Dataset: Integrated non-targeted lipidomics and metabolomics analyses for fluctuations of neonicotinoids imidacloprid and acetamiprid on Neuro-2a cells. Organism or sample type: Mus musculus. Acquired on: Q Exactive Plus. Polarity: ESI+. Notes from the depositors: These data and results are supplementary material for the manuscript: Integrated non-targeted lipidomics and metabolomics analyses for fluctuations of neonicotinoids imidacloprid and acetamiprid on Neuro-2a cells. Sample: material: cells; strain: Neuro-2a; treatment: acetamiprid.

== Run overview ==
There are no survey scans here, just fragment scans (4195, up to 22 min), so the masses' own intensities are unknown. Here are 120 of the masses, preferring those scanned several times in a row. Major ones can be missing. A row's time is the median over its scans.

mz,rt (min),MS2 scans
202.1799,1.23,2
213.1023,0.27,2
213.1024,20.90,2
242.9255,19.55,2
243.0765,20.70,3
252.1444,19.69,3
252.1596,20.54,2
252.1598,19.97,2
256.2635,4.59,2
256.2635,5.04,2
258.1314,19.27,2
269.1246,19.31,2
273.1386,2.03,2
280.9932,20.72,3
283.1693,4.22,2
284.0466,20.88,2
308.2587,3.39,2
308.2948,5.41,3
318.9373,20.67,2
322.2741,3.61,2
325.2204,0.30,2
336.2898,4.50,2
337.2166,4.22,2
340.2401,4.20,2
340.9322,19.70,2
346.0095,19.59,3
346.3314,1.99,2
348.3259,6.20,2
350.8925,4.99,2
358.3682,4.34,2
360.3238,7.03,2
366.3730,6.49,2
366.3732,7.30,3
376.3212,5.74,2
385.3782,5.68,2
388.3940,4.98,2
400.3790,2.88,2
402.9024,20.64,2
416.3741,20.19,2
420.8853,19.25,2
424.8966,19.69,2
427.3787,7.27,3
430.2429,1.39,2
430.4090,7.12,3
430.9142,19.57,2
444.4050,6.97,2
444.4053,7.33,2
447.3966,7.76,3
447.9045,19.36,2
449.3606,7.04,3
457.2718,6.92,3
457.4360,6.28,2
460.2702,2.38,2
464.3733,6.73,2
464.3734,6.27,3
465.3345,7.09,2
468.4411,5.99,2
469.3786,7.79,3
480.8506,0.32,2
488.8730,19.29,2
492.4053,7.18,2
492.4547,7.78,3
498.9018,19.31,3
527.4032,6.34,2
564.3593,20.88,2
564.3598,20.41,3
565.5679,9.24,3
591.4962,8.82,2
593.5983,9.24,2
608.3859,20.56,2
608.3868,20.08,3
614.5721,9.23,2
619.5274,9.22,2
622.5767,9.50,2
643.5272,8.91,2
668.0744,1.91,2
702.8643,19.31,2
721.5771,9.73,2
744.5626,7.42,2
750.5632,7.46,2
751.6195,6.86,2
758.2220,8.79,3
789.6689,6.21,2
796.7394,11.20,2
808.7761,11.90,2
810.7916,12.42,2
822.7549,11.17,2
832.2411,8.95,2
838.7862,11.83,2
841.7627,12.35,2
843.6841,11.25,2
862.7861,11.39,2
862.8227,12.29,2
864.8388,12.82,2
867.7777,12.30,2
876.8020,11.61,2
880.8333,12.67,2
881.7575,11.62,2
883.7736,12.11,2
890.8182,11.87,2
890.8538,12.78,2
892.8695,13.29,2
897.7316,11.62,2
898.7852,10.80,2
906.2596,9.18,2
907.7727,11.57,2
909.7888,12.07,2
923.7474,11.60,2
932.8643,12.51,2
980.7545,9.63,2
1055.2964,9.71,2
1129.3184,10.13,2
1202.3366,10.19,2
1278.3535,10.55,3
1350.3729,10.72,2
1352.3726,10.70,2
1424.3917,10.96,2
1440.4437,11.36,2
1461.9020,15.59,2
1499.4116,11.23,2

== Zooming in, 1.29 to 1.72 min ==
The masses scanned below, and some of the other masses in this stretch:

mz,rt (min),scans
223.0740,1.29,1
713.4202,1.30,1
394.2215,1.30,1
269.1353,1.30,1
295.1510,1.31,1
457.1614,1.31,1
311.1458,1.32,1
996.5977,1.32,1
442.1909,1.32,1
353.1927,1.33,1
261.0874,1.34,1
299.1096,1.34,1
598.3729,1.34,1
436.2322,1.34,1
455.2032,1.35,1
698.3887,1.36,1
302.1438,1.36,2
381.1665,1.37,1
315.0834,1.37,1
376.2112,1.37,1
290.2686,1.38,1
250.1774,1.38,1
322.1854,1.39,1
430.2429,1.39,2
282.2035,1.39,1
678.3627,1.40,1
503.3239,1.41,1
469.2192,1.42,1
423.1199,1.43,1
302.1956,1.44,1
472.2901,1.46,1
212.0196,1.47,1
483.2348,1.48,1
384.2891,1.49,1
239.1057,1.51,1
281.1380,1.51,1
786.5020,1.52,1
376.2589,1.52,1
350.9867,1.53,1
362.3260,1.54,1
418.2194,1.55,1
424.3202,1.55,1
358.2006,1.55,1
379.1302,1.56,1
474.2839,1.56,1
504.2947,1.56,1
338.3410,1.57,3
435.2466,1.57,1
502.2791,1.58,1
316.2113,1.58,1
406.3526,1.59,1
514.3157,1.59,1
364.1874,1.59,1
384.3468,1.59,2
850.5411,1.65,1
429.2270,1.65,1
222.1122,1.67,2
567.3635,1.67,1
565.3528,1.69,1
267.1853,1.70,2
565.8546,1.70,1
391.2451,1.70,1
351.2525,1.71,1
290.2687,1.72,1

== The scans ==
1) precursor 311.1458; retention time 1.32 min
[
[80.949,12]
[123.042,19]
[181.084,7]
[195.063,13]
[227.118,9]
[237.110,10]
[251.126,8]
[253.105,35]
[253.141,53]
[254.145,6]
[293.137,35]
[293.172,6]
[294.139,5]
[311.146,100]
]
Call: Ion formula probably C14H24NaO6+. This spectrum alone may not be enough to confirm it. (p = 0.60).
Peaks: 123.042: C5H8NaO2+ loss of C9H16O4; 181.084: C8H14NaO3+ loss of C6H10O3; 195.063: C8H12NaO4+ loss of C6H12O2; 237.110: C11H18NaO4+ loss of C3H6O2; 251.126: C12H20NaO4+ loss of C2H4O2; 253.105: C11H18NaO5+ loss of C3H6O; 253.141: C12H22NaO4+ loss of C2H2O2; 293.137: C14H22NaO5+ loss of H2O; 311.146: C14H24NaO6+ (precursor)

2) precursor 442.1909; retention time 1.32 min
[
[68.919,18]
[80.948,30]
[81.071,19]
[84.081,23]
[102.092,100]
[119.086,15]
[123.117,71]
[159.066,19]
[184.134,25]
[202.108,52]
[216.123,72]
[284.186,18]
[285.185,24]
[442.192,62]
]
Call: Small ions: 159.066 C7H11O4+, 119.086 C9H11+, 102.092 C5H12NO+, 84.081 C5H10N+. Possible markers: 84.081 (lysine or pipecolate immonium). Candidate ion formulas, none certain: C17H32NO12+, score 0.22. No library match.

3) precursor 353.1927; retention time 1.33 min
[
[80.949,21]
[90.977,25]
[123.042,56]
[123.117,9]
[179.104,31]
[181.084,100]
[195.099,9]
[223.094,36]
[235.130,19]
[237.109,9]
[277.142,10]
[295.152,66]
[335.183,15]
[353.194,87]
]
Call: C17H30NaO6+; most likely C17H30O6 as [M+Na]+. No structure assigned. (p = 0.85).
Peaks: 123.042: C5H8NaO2+; 179.104: C9H16NaO2+ loss of C8H14O4; 181.084: C8H14NaO3+ loss of C9H16O3; 195.099: C9H16NaO3+ loss of C8H14O3; 223.094: C10H16NaO4+ loss of C7H14O2; 235.130: C12H20NaO3+ loss of C5H10O3; 237.109: C11H18NaO4+ loss of C6H12O2; 277.142: C14H22NaO4+ loss of C3H8O2; 295.152: C14H24NaO5+ loss of C3H6O; 335.183: C17H28NaO5+ loss of H2O; 353.194: C17H30NaO6+ (precursor)

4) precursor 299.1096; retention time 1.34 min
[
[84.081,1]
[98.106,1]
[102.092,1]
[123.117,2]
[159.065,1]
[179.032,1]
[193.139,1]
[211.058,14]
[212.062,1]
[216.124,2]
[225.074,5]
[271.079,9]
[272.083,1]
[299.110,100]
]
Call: Tentatively Triethyl citrate, CCOC(=O)CC(O)(CC(=O)OCC)C(=O)OCC (C12H20O7, [M+Na]+). (p = 0.64).
Peaks: 179.032: C7H8NaO4+ loss of C5H12O3; 211.058: C8H12NaO5+ loss of C4H8O2; 225.074: C9H14NaO5+ loss of C3H6O2; 271.079: C10H16NaO7+ loss of C2H4; 299.110: C12H20NaO7+ (precursor)
Ranked candidates for C12H20O7 [M+Na]+: Triethyl citrate, CCOC(=O)CC(O)(CC(=O)OCC)C(=O)OCC, p=0.64; CCOC(=O)C(O)C1CCC(C(O)C(=O)OCC)O1, p=0.06; diethyl 3-hydroxy-3-(2-methoxyacetyl)pentanedioate, CCOC(=O)CC(O)(CC(=O)OCC)C(=O)COC, p=0.05; not listed, p=0.25

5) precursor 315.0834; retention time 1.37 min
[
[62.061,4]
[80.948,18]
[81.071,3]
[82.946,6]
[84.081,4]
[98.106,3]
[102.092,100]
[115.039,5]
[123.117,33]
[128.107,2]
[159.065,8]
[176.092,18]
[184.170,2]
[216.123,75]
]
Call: Comes out with scan 4, and together they fit one molecule, C12H20O7, as [M+Na]+ there and [M+K]+ here. Without that clue: Small ions: 115.039 C5H7O3+, 102.092 C5H12NO+. No formula scored well. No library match.

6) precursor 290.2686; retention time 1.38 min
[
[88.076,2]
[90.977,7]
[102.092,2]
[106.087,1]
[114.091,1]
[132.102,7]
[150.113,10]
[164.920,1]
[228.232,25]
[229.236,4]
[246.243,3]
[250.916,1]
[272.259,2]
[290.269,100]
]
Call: [M]+ of C16H36NO3; a weak lead is decyl-tris(2-hydroxyethyl)azanium, CCCCCCCCCC[N+](CCO)(CCO)CCO or something close to it. (p = 0.53).
Peaks: 88.076: C4H10NO+; 102.092: C5H12NO+ loss of C11H24O2; 132.102: C6H14NO2+ loss of C10H22O; 150.113: C6H16NO3+ loss of C10H20; 228.232: C14H30NO+ loss of C2H6O2; 246.243: C14H32NO2+ loss of C2H4O; 272.259: C16H34NO2+ loss of H2O; 290.269: C16H36NO3+ (precursor)

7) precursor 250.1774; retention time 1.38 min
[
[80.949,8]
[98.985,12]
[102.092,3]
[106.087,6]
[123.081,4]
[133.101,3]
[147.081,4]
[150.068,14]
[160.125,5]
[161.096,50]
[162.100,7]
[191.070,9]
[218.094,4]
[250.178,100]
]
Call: Ion formula C13H25NNaO2+; adduct and structure open. This ion alone may not settle the call.

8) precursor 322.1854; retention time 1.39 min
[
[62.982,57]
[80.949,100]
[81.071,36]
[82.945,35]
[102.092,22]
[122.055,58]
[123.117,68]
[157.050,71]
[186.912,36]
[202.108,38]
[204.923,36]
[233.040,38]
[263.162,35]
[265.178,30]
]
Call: Ion formula probably C14H28NO7+. This spectrum alone may not be enough to confirm it.

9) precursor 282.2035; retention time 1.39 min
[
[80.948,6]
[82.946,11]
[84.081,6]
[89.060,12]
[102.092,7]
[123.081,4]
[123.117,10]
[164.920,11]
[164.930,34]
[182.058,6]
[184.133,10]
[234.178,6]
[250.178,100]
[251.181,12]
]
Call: Mass differences fit CH4O to 250.178. Small ions: 102.092 C5H12NO+, 89.060 C4H9O2+, 84.081 C5H10N+. No formula scored well. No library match.

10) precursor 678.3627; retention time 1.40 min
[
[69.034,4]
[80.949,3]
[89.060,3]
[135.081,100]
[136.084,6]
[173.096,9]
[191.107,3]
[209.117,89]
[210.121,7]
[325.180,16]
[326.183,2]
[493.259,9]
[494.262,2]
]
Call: Tentatively CC(C)(c1ccc(OCC(O)CO)cc1)c1ccc(OCC(O)COc2ccc(C(C)(C)c3ccc(OCC(O)CO)cc3)cc2)cc1 (C39H48O9, [M+NH4]+). (p = 0.55). Class: Benzene and substituted derivatives.
Peaks: 69.034: C4H5O+; 135.081: C9H11O+; 173.096: C12H13O+; 209.117: C12H17O3+; 325.180: C21H25O3+; 493.259: C30H37O6+ loss of C9H15NO3
Ranked candidates for C39H48O9 [M+NH4]+: CC(C)(c1ccc(OCC(O)CO)cc1)c1ccc(OCC(O)COc2ccc(C(C)(C)c3ccc(OCC(O)CO)cc3)cc2)cc1, p=0.55; COC(O)COc1ccc(C(C)(C)c2ccc(OCC(O)COc3ccc(C(C)(C)c4ccc(OCC(O)OC)cc4)cc3)cc2)cc1, p=0.09; not listed, p=0.36

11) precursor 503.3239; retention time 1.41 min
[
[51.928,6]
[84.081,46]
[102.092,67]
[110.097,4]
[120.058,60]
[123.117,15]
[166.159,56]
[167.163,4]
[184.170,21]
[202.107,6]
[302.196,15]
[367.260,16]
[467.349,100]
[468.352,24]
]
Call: Mass differences fit HCl to 467.349. Small ions: 166.159 C11H20N+, 102.092 C5H12NO+, 84.081 C5H10N+. Possible markers: 84.081 (lysine or pipecolate immonium). No formula scored well. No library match.

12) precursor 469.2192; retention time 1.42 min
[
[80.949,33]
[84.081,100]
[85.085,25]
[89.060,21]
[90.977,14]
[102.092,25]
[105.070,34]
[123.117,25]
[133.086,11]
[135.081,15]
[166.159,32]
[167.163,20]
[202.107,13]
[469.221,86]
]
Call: Small ions: 166.159 C11H20N+, 135.081 C9H11O+, 133.086 C6H13O3+, 105.070 C8H9+, 102.092 C5H12NO+, 89.060 C4H9O2+, 84.081 C5H10N+. Possible markers: 89.060 (polyethylene glycol unit), 84.081 (lysine or pipecolate immonium). No formula scored well. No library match.

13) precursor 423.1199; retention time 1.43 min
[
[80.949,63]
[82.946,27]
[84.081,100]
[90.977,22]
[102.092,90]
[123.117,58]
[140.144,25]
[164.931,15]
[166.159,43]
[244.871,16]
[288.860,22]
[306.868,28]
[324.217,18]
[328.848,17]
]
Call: Small ions: 166.159 C11H20N+, 140.144 C9H18N+, 102.092 C5H12NO+, 84.081 C5H10N+. Possible markers: 84.081 (lysine or pipecolate immonium). No formula scored well. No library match.

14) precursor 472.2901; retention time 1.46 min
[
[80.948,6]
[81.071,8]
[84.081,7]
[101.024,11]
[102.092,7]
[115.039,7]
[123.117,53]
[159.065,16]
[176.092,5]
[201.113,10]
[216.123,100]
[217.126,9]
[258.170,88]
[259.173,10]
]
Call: Candidate ion formulas, none certain: C24H42NO8+, score 0.78. Under C24H42NO8+: assigned product ions: 258.170 C13H24NO4+, 216.123 C10H18NO4+, 201.113 C10H17O4+, 176.092 C7H14NO4+, 159.065 C7H11O4+, 115.039 C5H7O3+, 101.024 C4H5O3+, 81.071 C6H9+. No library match.

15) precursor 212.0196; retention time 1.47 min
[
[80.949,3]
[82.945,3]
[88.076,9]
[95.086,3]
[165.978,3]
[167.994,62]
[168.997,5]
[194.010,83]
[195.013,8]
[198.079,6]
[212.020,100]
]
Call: [M+H]+ of C9H9NOS2, probably 2-(1,3-benzothiazol-2-ylsulfanyl)ethanol, OCCSc1nc2ccccc2s1. (p = 0.77).
Peaks: 167.994: C7H6NS2+ loss of C2H4O; 194.010: C9H8NS2+ loss of H2O; 212.020: C9H10NOS2+ (precursor)
Ranked candidates for C9H9NOS2 [M+H]+: 2-(1,3-benzothiazol-2-ylsulfanyl)ethanol, OCCSc1nc2ccccc2s1, p=0.77; not listed, p=0.23

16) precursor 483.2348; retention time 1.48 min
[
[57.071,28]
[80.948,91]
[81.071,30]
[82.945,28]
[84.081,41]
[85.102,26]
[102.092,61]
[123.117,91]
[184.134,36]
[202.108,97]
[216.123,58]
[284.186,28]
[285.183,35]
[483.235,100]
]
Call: Small ions: 102.092 C5H12NO+, 85.102 C6H13+, 84.081 C5H10N+, 81.071 C6H9+. Possible markers: 84.081 (lysine or pipecolate immonium). No formula scored well. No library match.

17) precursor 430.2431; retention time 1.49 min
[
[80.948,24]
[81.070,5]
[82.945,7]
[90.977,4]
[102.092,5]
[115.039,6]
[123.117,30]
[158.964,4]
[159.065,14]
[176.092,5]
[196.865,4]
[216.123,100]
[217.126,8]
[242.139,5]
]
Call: [M+H]+ of C21H35NO8; a weak lead is COC(=O)CCC(=O)OCCN1C(C)(C)CC(OC(=O)CCC(=O)OC)CC1(C)C or something close to it. (p = 0.51).
Peaks: 81.070: C6H9+; 102.092: C5H12NO+; 115.039: C5H7O3+; 159.065: C7H11O4+; 176.092: C7H14NO4+; 216.123: C10H18NO4+; 242.139: C12H20NO4+ loss of C9H16O4
Ranked candidates for C21H35NO8 [M+H]+: COC(=O)CCC(=O)OCCN1C(C)(C)CC(OC(=O)CCC(=O)OC)CC1(C)C, p=0.27; CC1(C)CC(OC(=O)CCCC(=O)O)CC(C)(C)N1CCOC(=O)CCCC(=O)O (in silico), p=0.06; not listed, p=0.67

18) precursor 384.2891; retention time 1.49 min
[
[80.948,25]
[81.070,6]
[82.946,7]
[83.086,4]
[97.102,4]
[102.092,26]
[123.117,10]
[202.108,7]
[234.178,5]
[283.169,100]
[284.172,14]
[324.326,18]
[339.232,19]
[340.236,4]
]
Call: Ion formula C25H38NO2+; adduct and structure open. (p = 0.93). Class: Benzene and substituted derivatives. A better scan would help confirm this.
Peaks: 81.070: C6H9+; 83.086: C6H11+; 102.092: C5H12NO+; 283.169: C19H23O2+ loss of C6H15N

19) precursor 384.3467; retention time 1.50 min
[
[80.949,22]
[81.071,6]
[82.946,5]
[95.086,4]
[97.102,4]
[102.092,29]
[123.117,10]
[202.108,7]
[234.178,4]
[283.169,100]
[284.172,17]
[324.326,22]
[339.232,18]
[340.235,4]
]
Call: Ion formula C23H46NO3+; adduct and structure open. A better scan would help confirm this. Some main peaks are unassigned, so the spectrum may be mixed.

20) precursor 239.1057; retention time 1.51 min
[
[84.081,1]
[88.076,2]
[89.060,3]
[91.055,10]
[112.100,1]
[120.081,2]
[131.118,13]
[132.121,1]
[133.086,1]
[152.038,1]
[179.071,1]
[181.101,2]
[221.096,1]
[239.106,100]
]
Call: [M+H]+ of C8H18N2O4S, probably 4-(2-Hydroxyethyl)-1-piperazineethanesulfonic acid, O=S(=O)(O)CCN1CCN(CCO)CC1. (p = 0.86). Class: Diazinanes.
Peaks: 84.081: C5H10N+ loss of C3H9NO4S; 88.076: C4H10NO+ loss of C4H9NO3S; 89.060: C4H9O2+ loss of C4H10N2O2S; 91.055: C7H7+; 120.081: C8H10N+; 131.118: C6H15N2O+ (*N1CCN(CCO)CC1); 133.086: C6H13O3+ loss of C2H6N2OS; 152.038: C4H10NO3S+ loss of C4H9NO; 181.101: C6H17N2O2S+ loss of C2H2O2; 221.096: C8H17N2O3S+ loss of H2O; 239.106: C8H19N2O4S+ (precursor)
Ranked candidates for C8H18N2O4S [M+H]+: 4-(2-Hydroxyethyl)-1-piperazineethanesulfonic acid, O=S(=O)(O)CCN1CCN(CCO)CC1, p=0.86; not listed, p=0.14

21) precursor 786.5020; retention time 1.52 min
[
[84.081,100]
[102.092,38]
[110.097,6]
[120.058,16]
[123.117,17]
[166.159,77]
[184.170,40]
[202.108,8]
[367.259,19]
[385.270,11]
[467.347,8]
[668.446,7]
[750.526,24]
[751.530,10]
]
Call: Small ions: 166.159 C11H20N+, 110.097 C7H12N+, 102.092 C5H12NO+, 84.081 C5H10N+. Possible markers: 84.081 (lysine or pipecolate immonium). No formula scored well. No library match.

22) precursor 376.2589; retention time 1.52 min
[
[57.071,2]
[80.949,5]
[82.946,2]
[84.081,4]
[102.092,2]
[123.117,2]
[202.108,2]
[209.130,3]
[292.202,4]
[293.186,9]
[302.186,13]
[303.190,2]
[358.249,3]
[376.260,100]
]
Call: Tentatively CC(C)(C)C(=O)Nc1cc(NC(=O)C(C)(C)C)cc(NC(=O)C(C)(C)C)c1 (C21H33N3O3, [M+H]+). (p = 0.57).
Peaks: 57.071: C4H9+; 84.081: C5H10N+; 102.092: C5H12NO+; 209.130: C11H17N2O2+ loss of C10H17NO; 302.186: C17H24N3O2+ loss of C4H10O; 358.249: C21H32N3O2+ loss of H2O; 376.260: C21H34N3O3+ (precursor)
Ranked candidates for C21H33N3O3 [M+H]+: CC(C)(C)C(=O)Nc1cc(NC(=O)C(C)(C)C)cc(NC(=O)C(C)(C)C)c1, p=0.57; not listed, p=0.43

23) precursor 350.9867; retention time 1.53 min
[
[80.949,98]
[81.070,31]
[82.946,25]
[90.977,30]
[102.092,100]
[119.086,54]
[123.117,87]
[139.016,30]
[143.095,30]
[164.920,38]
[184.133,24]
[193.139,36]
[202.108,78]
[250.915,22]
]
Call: Small ions: 119.086 C9H11+, 102.092 C5H12NO+, 81.070 C6H9+. No formula scored well. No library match.

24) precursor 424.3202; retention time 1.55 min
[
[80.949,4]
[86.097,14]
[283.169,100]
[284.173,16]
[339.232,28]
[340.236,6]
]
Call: Candidate ion formulas, none certain: C28H42NO2+, score 0.69. Under C28H42NO2+: fragments: 339.232 C23H31O2+, 283.169 C19H23O2+, 86.097 C5H12N+. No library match.

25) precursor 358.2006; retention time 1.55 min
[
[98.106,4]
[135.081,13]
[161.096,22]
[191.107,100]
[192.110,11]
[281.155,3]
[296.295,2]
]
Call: Best structure, with high confidence: Bisphenol A diglycidyl ether, CC(C)(c1ccc(OCC2CO2)cc1)c1ccc(OCC2CO2)cc1 (C21H24O4, [M+NH4]+). (p = 0.90). Class: Benzene and substituted derivatives.
Peaks: 135.081: C9H11O+; 161.096: C11H13O+ loss of C10H15NO3; 191.107: C12H15O2+ (*C(C)(C)c1ccc(OCC2CO2)cc1)
Ranked candidates for C21H24O4 [M+NH4]+: Bisphenol A diglycidyl ether, CC(C)(c1ccc(OCC2CO2)cc1)c1ccc(OCC2CO2)cc1, p=0.90; not listed, p=0.10

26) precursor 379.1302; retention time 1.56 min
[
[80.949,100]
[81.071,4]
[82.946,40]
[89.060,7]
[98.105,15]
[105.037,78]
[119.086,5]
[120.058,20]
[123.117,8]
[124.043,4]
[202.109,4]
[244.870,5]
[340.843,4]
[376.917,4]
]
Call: Comes out with scan 25, and the two masses fit one molecule, C21H24O4, as [M+NH4]+ there and [M+K]+ here. That would make the ion C21H24KO4+.

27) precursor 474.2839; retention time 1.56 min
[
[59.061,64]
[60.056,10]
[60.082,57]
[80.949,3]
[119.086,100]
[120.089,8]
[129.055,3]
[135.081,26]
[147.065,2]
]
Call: Small ions: 135.081 C9H11O+, 119.086 C9H11+. No formula scored well. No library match.

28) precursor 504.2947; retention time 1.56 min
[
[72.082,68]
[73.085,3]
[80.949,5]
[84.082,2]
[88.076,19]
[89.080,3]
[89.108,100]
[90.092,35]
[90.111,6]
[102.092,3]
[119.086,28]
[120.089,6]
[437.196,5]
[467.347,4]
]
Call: Small ions: 119.086 C9H11+, 90.092 C4H12NO+, 89.108 C4H13N2+, 88.076 C4H10NO+, 72.082 C4H10N+. No formula scored well. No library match.

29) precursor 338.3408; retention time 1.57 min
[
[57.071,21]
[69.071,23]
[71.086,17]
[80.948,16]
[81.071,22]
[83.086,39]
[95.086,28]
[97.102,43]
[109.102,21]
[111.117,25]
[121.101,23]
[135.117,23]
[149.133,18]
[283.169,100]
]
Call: Ion formula C22H44NO+; adduct and structure open. (p = 0.99). Class: Fatty Acyls.
Peaks: 57.071: C4H9+; 69.071: C5H9+; 71.086: C5H11+; 81.071: C6H9+; 83.086: C6H11+; 95.086: C7H11+; 97.102: C7H13+; 109.102: C8H13+; 111.117: C8H15+; 121.101: C9H13+; 135.117: C10H15+; 149.133: C11H17+

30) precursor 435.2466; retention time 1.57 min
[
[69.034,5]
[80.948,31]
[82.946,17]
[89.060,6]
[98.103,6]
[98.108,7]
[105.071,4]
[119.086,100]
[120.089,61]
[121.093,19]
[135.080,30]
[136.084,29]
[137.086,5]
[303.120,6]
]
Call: Small ions: 135.080 C9H11O+, 119.086 C9H11+, 89.060 C4H9O2+. No formula scored well. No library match.

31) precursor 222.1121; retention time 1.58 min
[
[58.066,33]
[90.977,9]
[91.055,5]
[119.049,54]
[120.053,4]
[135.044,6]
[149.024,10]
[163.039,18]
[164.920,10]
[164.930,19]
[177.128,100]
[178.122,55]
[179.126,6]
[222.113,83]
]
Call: Ion formula C12H16NO3+; adduct and structure open. A better scan would help confirm this.

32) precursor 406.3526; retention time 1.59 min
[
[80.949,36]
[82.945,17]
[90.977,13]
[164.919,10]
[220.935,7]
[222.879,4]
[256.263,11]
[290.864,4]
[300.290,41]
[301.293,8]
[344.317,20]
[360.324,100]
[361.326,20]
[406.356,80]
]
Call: [M+H]+ of C22H47NO5; probably CCCCCCCCCCCCN(CCOCCO)CCOCCOCCO or a near isomer. (p = 0.73).
Peaks: 256.263: C16H34NO+ loss of C6H14O4; 300.290: C18H38NO2+ loss of C4H10O3; 344.317: C20H42NO3+ loss of C2H6O2; 406.356: C22H48NO5+ (precursor)

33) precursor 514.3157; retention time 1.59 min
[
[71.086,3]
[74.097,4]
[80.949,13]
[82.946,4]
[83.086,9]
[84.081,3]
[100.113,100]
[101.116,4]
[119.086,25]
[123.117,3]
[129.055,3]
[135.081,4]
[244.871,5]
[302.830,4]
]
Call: Ion formula probably C30H44NO6+. (p = 0.81).
Peaks: 74.097: C4H12N+; 83.086: C6H11+; 100.113: C6H14N+; 119.086: C9H11+; 135.081: C9H11O+

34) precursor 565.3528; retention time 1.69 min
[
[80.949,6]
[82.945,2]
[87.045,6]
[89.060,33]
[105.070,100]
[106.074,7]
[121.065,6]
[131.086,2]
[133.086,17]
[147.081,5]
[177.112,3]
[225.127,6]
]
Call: Small ions: 133.086 C6H13O3+, 121.065 C8H9O+, 105.070 C8H9+, 89.060 C4H9O2+, 87.045 C4H7O2+. Possible markers: 133.086 (polyethylene glycol unit), 89.060 (polyethylene glycol unit). No formula scored well. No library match.

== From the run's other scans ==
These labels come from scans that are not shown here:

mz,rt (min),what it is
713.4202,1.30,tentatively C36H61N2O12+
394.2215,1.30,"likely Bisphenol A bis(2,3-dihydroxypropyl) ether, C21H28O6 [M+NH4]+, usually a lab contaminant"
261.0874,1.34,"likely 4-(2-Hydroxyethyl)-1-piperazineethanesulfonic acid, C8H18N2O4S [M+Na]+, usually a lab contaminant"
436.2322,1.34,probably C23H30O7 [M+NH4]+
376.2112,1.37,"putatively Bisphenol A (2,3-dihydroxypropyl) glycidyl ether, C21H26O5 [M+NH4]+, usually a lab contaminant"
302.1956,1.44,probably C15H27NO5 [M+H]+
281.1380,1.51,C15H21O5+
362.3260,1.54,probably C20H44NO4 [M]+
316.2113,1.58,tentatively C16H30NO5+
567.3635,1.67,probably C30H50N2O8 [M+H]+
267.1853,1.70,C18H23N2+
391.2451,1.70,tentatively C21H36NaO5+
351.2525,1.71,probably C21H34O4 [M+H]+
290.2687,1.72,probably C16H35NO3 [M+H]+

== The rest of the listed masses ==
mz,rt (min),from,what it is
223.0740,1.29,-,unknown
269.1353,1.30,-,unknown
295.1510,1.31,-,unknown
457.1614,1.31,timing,probably [M+K]+ of the molecule that gives 436.2322 (C23H30O7)
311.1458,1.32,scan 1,tentatively C14H24NaO6+
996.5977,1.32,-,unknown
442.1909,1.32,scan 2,unknown
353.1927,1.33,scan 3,probably C17H30O6 [M+Na]+
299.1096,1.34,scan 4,"tentatively Triethyl citrate, C12H20O7 [M+Na]+, usually a lab contaminant"
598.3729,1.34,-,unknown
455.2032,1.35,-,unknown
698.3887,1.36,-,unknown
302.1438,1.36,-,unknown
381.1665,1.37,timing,"probably [M+Na]+ of the molecule that gives 376.2112 (C21H26O5), usually a lab contaminant"
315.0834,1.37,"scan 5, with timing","probably [M+K]+ of the molecule that gives 299.1096 (tentatively Triethyl citrate), usually a lab contaminant"
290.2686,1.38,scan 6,"tentatively decyl-tris(2-hydroxyethyl)azanium or an isomer, C16H36NO3 [M]+, usually a lab contaminant"
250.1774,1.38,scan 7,probably C13H25NNaO2+
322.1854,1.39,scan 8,tentatively C14H28NO7+
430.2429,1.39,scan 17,"tentatively COC(=O)CCC(=O)OCCN1C(C)(C)CC(OC(=O)CCC(=O)OC)CC1(C)C or an isomer, C21H35NO8 [M+H]+, usually a lab contaminant"
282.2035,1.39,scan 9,unknown
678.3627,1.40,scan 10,"tentatively CC(C)(c1ccc(OCC(O)CO)cc1)c1ccc(OCC(O)COc2ccc(C(C)(C)c3ccc(OCC(O)CO)cc3)cc2)cc1, C39H48O9 [M+NH4]+, usually a lab contaminant"
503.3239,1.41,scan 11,unknown
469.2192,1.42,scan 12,unknown
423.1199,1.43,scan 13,unknown
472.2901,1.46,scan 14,unknown
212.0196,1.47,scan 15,"likely 2-(1,3-benzothiazol-2-ylsulfanyl)ethanol, C9H9NOS2 [M+H]+, usually a lab contaminant"
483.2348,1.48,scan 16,unknown
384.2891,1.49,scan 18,probably C25H38NO2+
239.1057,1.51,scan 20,"likely 4-(2-Hydroxyethyl)-1-piperazineethanesulfonic acid, C8H18N2O4S [M+H]+, usually a lab contaminant"
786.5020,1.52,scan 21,unknown
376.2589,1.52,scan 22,"tentatively CC(C)(C)C(=O)Nc1cc(NC(=O)C(C)(C)C)cc(NC(=O)C(C)(C)C)c1, C21H33N3O3 [M+H]+, usually a lab contaminant"
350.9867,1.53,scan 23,unknown
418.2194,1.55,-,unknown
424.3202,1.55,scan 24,unknown
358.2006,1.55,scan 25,"Bisphenol A diglycidyl ether, C21H24O4 [M+NH4]+, usually a lab contaminant"
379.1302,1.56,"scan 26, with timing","probably [M+K]+ of the molecule that gives 358.2006 (Bisphenol A diglycidyl ether), usually a lab contaminant"
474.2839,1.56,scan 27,unknown
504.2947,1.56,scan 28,unknown
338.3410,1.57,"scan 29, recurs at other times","C22H44NO+ (perhaps background, or a peak's tail)"
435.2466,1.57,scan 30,unknown
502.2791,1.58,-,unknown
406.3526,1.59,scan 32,"likely CCCCCCCCCCCCN(CCOCCO)CCOCCOCCO or an isomer, C22H47NO5 [M+H]+, usually a lab contaminant"
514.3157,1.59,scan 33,tentatively C30H44NO6+
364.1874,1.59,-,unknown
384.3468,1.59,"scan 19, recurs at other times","probably C23H46NO3+ (the spectrum may be mixed) (perhaps background, or a peak's tail)"
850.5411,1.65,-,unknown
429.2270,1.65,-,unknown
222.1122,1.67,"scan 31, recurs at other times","probably C12H16NO3+ (perhaps background, or a peak's tail)"
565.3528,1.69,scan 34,unknown
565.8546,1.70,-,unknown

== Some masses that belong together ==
- At 1.34 min, 2 masses probably come from one molecule, tentatively Triethyl citrate (C12H20O7), usually a lab contaminant: 299.1096 [M+Na]+ and 315.0834 [M+K]+.
- At 1.34 min, 2 masses probably come from one molecule, C23H30O7: 436.2322 [M+NH4]+ and 457.1614 [M+K]+.
- At 1.37 min, 2 masses probably come from one molecule, putatively Bisphenol A (2,3-dihydroxypropyl) glycidyl ether (C21H26O5), usually a lab contaminant: 376.2112 [M+NH4]+ and 381.1665 [M+Na]+.
- At 1.55 min, 2 masses probably come from one molecule, Bisphenol A diglycidyl ether (C21H24O4), usually a lab contaminant: 358.2006 [M+NH4]+ and 379.1302 [M+K]+.